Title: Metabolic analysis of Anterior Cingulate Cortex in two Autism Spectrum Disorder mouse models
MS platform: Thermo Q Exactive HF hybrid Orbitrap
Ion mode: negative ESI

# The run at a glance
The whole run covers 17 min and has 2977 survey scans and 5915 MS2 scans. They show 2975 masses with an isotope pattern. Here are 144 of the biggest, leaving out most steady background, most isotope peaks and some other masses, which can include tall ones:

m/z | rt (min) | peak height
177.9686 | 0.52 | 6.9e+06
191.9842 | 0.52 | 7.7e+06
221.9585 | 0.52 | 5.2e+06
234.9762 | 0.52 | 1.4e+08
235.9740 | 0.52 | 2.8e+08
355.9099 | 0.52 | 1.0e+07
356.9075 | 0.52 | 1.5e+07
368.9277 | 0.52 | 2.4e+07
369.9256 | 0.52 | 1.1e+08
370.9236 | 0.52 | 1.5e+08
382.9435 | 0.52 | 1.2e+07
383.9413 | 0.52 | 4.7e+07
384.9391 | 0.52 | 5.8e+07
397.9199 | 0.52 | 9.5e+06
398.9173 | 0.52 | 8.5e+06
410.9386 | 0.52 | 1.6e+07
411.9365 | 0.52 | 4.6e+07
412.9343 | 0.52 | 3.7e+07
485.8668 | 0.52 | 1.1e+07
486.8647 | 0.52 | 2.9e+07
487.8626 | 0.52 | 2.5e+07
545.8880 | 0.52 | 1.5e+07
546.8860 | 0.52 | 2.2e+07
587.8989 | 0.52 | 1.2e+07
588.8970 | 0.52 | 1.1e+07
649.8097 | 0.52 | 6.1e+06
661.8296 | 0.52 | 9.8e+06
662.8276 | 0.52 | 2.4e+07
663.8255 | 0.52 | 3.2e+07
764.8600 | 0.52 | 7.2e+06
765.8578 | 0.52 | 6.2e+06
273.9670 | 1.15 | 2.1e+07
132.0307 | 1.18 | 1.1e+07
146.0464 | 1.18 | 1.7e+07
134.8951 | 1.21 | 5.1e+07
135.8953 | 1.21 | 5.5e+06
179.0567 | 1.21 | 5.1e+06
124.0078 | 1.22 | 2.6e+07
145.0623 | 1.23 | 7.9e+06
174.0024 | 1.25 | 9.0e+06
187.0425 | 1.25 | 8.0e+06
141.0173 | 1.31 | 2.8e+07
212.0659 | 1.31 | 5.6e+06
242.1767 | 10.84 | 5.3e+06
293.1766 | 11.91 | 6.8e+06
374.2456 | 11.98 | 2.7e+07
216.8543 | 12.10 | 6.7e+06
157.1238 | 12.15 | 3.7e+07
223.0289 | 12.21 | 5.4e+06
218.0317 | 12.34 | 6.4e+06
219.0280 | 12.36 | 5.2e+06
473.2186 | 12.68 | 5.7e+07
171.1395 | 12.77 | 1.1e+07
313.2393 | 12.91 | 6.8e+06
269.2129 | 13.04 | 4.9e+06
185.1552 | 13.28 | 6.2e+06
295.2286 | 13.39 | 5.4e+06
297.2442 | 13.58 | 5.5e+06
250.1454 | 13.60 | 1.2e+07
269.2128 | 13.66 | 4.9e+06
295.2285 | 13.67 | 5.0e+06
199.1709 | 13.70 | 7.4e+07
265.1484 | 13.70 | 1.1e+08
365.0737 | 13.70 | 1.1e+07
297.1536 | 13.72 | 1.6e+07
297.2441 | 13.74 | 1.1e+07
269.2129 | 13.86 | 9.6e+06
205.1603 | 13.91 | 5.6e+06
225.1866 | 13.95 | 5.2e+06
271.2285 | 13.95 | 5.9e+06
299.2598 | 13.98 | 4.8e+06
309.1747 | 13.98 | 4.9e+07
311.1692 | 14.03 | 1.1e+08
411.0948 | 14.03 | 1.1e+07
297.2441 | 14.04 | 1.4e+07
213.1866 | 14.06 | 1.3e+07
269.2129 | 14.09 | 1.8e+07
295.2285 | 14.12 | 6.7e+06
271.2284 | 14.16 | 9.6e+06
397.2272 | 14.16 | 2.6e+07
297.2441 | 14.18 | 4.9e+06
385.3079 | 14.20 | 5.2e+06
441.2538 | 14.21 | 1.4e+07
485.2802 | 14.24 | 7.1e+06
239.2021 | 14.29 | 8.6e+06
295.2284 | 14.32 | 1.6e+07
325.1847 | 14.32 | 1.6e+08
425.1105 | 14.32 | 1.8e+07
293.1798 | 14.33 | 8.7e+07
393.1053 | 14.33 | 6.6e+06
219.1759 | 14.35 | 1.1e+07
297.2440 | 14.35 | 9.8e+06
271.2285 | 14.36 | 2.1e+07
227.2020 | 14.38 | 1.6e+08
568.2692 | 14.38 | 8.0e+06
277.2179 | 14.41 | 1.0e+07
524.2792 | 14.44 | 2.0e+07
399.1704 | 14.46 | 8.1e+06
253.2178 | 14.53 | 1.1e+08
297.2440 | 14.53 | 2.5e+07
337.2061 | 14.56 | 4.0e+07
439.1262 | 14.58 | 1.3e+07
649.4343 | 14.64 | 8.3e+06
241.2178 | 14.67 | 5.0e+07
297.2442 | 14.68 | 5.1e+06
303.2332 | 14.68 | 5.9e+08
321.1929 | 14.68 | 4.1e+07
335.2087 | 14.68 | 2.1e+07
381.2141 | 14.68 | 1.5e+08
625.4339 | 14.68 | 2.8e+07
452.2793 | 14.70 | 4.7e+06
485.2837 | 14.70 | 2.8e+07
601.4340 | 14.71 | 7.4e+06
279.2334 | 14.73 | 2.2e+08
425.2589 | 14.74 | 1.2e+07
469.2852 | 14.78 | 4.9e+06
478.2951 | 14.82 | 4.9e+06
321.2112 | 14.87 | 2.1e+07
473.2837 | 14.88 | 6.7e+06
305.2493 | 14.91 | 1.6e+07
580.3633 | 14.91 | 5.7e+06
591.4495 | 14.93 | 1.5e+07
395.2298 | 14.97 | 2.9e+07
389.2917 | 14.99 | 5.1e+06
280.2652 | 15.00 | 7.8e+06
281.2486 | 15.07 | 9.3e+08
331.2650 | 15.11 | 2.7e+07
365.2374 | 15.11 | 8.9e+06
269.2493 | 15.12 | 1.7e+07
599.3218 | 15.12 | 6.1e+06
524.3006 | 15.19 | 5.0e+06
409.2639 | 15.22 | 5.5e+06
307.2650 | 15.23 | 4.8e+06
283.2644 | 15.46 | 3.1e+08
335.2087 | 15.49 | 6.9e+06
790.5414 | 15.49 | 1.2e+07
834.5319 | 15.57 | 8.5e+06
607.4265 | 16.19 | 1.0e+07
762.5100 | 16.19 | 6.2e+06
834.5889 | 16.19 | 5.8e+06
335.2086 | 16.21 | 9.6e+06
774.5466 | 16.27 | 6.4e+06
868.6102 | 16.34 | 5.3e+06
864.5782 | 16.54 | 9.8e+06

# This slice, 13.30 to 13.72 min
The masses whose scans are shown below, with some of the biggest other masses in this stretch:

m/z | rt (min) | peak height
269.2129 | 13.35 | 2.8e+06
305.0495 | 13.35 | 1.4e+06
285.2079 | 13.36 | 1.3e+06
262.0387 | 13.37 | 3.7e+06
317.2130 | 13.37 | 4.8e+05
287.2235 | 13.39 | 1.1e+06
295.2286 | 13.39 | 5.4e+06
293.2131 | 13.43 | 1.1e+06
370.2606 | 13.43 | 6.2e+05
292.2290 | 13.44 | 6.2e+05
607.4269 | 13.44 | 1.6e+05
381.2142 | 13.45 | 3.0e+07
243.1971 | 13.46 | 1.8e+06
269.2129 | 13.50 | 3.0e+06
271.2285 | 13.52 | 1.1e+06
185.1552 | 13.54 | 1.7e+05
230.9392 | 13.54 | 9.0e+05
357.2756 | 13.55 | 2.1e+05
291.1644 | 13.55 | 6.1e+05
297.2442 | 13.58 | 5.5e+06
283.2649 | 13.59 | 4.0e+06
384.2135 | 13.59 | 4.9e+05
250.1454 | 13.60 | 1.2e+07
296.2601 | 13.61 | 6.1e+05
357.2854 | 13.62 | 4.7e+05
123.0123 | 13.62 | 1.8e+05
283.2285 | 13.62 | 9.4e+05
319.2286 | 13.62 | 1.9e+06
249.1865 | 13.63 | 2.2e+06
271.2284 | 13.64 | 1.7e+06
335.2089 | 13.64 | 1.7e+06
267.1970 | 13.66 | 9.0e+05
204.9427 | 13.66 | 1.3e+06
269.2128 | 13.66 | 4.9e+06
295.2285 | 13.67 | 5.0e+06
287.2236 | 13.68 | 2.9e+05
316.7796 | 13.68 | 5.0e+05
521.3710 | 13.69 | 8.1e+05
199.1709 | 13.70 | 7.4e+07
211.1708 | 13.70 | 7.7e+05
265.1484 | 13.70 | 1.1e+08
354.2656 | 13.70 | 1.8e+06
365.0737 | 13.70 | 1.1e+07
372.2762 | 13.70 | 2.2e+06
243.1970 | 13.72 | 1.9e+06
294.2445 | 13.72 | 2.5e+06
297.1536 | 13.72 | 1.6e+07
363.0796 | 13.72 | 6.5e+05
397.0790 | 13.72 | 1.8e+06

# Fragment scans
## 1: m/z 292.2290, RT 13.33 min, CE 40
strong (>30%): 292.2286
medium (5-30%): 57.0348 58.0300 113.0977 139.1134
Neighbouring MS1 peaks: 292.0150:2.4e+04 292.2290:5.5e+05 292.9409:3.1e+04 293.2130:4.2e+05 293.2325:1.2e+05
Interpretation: C18H30NO2-; most likely C18H31NO2 as [M-H]-. No structure assigned. Confidence 0.97.
Fragment ions: 57.0348 C3H5O- | 58.0300 C2H4NO- | 113.0977 C7H13O- | 139.1134 C9H15O- | 292.2286 C18H30NO2- (precursor)

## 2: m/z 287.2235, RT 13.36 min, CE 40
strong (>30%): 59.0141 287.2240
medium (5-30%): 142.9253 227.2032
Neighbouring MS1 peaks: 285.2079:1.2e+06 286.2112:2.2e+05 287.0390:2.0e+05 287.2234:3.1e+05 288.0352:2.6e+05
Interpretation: Ion formula C16H31O4-; adduct and structure open. Confidence 1.00.
Fragment ions: 59.0141 C2H3O2- | 227.2032 C14H27O2- loss of C2H4O2 | 287.2240 C16H31O4- (precursor)

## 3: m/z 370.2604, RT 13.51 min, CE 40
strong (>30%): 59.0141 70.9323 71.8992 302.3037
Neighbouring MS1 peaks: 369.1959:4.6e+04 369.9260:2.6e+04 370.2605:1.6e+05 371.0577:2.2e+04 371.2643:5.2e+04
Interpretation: Ion formula probably C20H36NO5-. This scan alone may not settle the call. Much of the strong signal is not assigned to this ion.

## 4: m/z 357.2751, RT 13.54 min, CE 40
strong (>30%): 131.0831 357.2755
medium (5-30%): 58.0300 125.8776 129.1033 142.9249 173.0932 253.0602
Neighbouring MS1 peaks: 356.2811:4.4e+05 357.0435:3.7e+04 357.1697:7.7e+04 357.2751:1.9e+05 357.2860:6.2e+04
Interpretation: Ion formula probably C19H37N2O4-. Confidence 0.69. The spectrum may be mixed.
Fragment ions: 58.0300 C2H4NO- | 129.1033 C6H13N2O- | 131.0831 C5H11N2O2- | 173.0932 C7H13N2O3- | 357.2755 C19H37N2O4- (precursor)

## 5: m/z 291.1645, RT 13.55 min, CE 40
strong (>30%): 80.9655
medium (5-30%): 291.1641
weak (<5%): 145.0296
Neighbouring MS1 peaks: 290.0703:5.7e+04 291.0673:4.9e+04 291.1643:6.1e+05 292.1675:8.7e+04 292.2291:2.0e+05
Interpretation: Ion formula C14H27O4S-; adduct and structure open. Confidence 0.98.
Fragment ions: 80.9655 HO3S- | 291.1641 C14H27O4S- (precursor)

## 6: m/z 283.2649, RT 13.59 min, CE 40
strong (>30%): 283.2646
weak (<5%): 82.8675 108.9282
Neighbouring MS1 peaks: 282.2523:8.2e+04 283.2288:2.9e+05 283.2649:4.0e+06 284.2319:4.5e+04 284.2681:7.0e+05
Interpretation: Ion formula C18H35O2-; adduct and structure open. This scan alone may not settle the call.

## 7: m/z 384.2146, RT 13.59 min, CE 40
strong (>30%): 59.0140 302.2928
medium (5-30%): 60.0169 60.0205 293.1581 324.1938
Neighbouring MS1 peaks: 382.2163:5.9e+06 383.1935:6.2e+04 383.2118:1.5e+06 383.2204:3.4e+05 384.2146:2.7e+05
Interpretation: Losses from the precursor: C2H4O2 to 324.1938.

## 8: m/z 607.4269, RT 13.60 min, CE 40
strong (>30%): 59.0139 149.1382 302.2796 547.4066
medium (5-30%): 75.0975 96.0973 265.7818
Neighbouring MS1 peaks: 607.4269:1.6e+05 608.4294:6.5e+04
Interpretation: Losses from the precursor: C2H4O2 to 547.4066.

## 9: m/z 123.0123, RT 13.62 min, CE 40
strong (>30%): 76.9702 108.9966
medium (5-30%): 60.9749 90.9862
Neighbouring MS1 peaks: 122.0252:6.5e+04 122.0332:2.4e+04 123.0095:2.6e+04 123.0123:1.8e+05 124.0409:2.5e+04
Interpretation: Ion formula probably C3H7O3S-. Confidence 0.63.
Fragment ions: 60.9749 CHOS- loss of C2H6O2 | 76.9702 CHO2S- loss of C2H6O | 90.9862 C2H3O2S- loss of CH4O | 108.9966 C2H5O3S- loss of CH2

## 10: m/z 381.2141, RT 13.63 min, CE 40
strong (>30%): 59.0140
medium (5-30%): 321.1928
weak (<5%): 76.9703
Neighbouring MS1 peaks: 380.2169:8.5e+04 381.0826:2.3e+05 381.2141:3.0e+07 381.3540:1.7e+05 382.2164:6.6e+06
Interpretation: Candidate ion formulas, none certain: C17H33O9- 0.89; C18H37O4S2- 0.10. Under C17H33O9-: assigned product ions: 321.1928 C15H29O7-, 59.0140 C2H3O2-. Losses from the precursor: C2H4O2 to 321.1928.

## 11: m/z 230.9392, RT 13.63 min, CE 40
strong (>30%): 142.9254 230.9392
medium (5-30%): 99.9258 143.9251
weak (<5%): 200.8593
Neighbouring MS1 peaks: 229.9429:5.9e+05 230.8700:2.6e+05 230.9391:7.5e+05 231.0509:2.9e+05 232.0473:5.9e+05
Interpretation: Likely inorganic or metal-containing ion. Confidence 0.80.

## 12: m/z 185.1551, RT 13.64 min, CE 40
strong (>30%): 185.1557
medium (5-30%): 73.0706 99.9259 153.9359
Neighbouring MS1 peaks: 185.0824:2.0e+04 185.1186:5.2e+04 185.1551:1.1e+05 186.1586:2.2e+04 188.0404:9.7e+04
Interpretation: Ion formula probably C11H21O2-.

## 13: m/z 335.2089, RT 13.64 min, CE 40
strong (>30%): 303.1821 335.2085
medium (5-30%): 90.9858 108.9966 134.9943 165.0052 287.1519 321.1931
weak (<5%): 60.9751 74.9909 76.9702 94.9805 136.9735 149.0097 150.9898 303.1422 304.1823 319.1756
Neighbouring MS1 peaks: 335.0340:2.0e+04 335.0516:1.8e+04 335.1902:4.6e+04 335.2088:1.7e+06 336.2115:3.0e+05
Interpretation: Candidate ion formulas, none certain: C16H31O7- 0.58. Under C16H31O7-: peaks explained: 321.1931 C15H29O7-, 303.1821 C15H27O6-, 165.0052 C4H5O7-, 134.9943 C3H3O6-. Losses from the precursor: CH4O to 303.1821.

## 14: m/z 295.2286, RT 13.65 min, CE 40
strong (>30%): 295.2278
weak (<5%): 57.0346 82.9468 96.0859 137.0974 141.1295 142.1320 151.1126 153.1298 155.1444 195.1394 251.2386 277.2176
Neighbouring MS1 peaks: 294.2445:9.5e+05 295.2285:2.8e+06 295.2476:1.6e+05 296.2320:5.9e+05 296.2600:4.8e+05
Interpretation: C18H31O3-; most likely C18H32O3 as [M-H]-. No structure assigned. Confidence 0.95. Likely class: Fatty Acyls.
Fragment ions: 57.0346 C3H5O- | 137.0974 C9H13O- | 141.1295 C9H17O- | 151.1126 C10H15O- | 153.1298 C10H17O- | 155.1444 C10H19O- | 195.1394 C12H19O2- | 251.2386 C17H31O- loss of CO2 | 277.2176 C18H29O2- loss of H2O | 295.2278 C18H31O3- (precursor)

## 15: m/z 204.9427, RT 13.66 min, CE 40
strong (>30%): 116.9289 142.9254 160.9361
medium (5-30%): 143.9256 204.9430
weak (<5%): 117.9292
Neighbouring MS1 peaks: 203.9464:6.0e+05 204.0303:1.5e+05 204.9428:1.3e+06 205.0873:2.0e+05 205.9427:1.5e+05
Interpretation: Likely inorganic or metal-containing ion. Confidence 0.80.

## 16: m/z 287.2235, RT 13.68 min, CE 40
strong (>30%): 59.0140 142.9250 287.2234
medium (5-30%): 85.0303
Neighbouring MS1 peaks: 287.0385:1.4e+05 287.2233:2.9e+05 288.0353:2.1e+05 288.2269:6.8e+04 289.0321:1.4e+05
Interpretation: Ion formula probably C16H31O4-. Confidence 0.79.
Fragment ions: 59.0140 C2H3O2- | 85.0303 C4H5O2- | 287.2234 C16H31O4- (precursor)

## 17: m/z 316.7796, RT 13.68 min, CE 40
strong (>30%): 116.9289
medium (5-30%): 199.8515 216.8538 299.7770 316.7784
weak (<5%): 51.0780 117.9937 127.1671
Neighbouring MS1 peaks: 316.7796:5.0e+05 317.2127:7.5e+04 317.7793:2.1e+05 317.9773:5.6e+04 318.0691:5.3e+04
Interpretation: Likely inorganic or metal-containing ion. Confidence 0.80.

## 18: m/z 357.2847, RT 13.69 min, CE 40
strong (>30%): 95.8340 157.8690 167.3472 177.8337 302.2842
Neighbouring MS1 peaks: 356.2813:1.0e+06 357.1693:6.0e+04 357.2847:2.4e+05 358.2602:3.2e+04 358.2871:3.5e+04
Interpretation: Ion formula probably C20H38NO4-. The selected precursor is its M+1 isotope peak.

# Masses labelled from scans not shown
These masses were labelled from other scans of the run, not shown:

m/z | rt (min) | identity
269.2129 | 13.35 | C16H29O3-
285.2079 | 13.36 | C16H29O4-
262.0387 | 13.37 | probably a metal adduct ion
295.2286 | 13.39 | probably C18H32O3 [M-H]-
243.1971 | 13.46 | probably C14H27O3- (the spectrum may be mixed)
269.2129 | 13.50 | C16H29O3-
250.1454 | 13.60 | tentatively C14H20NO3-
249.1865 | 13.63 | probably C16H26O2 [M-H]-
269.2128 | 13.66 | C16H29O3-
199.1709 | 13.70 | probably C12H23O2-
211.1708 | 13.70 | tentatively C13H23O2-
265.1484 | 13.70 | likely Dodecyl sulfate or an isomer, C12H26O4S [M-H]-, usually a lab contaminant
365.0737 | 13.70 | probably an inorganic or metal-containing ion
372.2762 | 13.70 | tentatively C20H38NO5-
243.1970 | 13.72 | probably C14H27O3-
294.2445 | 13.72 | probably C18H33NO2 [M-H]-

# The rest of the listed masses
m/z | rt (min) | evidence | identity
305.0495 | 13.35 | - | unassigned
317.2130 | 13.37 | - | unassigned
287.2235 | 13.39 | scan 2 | C16H31O4-
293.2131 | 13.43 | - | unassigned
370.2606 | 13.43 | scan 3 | tentatively C20H36NO5- (the spectrum may be mixed)
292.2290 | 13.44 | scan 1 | probably C18H31NO2 [M-H]-
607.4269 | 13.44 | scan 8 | unassigned
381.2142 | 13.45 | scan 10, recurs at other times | unassigned (perhaps background, or a peak's tail)
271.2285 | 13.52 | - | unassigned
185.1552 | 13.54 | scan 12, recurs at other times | tentatively C11H21O2- (perhaps background, or a peak's tail)
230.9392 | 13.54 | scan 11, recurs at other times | probably an inorganic or metal-containing ion (perhaps background, or a peak's tail)
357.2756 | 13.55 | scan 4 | tentatively C19H37N2O4- (the spectrum may be mixed)
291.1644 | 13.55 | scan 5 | C14H27O4S-
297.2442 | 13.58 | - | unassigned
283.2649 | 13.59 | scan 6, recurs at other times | probably C18H35O2- (perhaps background, or a peak's tail)
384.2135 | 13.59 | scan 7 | unassigned
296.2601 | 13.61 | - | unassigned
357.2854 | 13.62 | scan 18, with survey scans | probably an isotope peak of 356.2813
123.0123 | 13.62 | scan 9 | tentatively C3H7O3S-
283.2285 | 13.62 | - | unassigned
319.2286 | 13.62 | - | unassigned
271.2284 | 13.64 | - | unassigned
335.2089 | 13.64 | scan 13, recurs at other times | unassigned (perhaps background, or a peak's tail)
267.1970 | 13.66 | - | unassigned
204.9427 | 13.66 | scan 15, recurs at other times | probably an inorganic or metal-containing ion (perhaps background, or a peak's tail)
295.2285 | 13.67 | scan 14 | probably C18H32O3 [M-H]-
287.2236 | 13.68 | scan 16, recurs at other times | tentatively C16H31O4- (perhaps background, or a peak's tail)
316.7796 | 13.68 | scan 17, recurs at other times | probably an inorganic or metal-containing ion (perhaps background, or a peak's tail)
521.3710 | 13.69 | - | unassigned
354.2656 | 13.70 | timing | probably [M+CH3COO]- of the molecule that gives 294.2445 (C18H33NO2)
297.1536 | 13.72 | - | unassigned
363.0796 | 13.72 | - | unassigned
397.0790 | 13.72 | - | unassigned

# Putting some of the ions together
- At 13.72 min, 2 masses probably come from one molecule, C18H33NO2: 294.2445 [M-H]- and 354.2656 [M+CH3COO]-.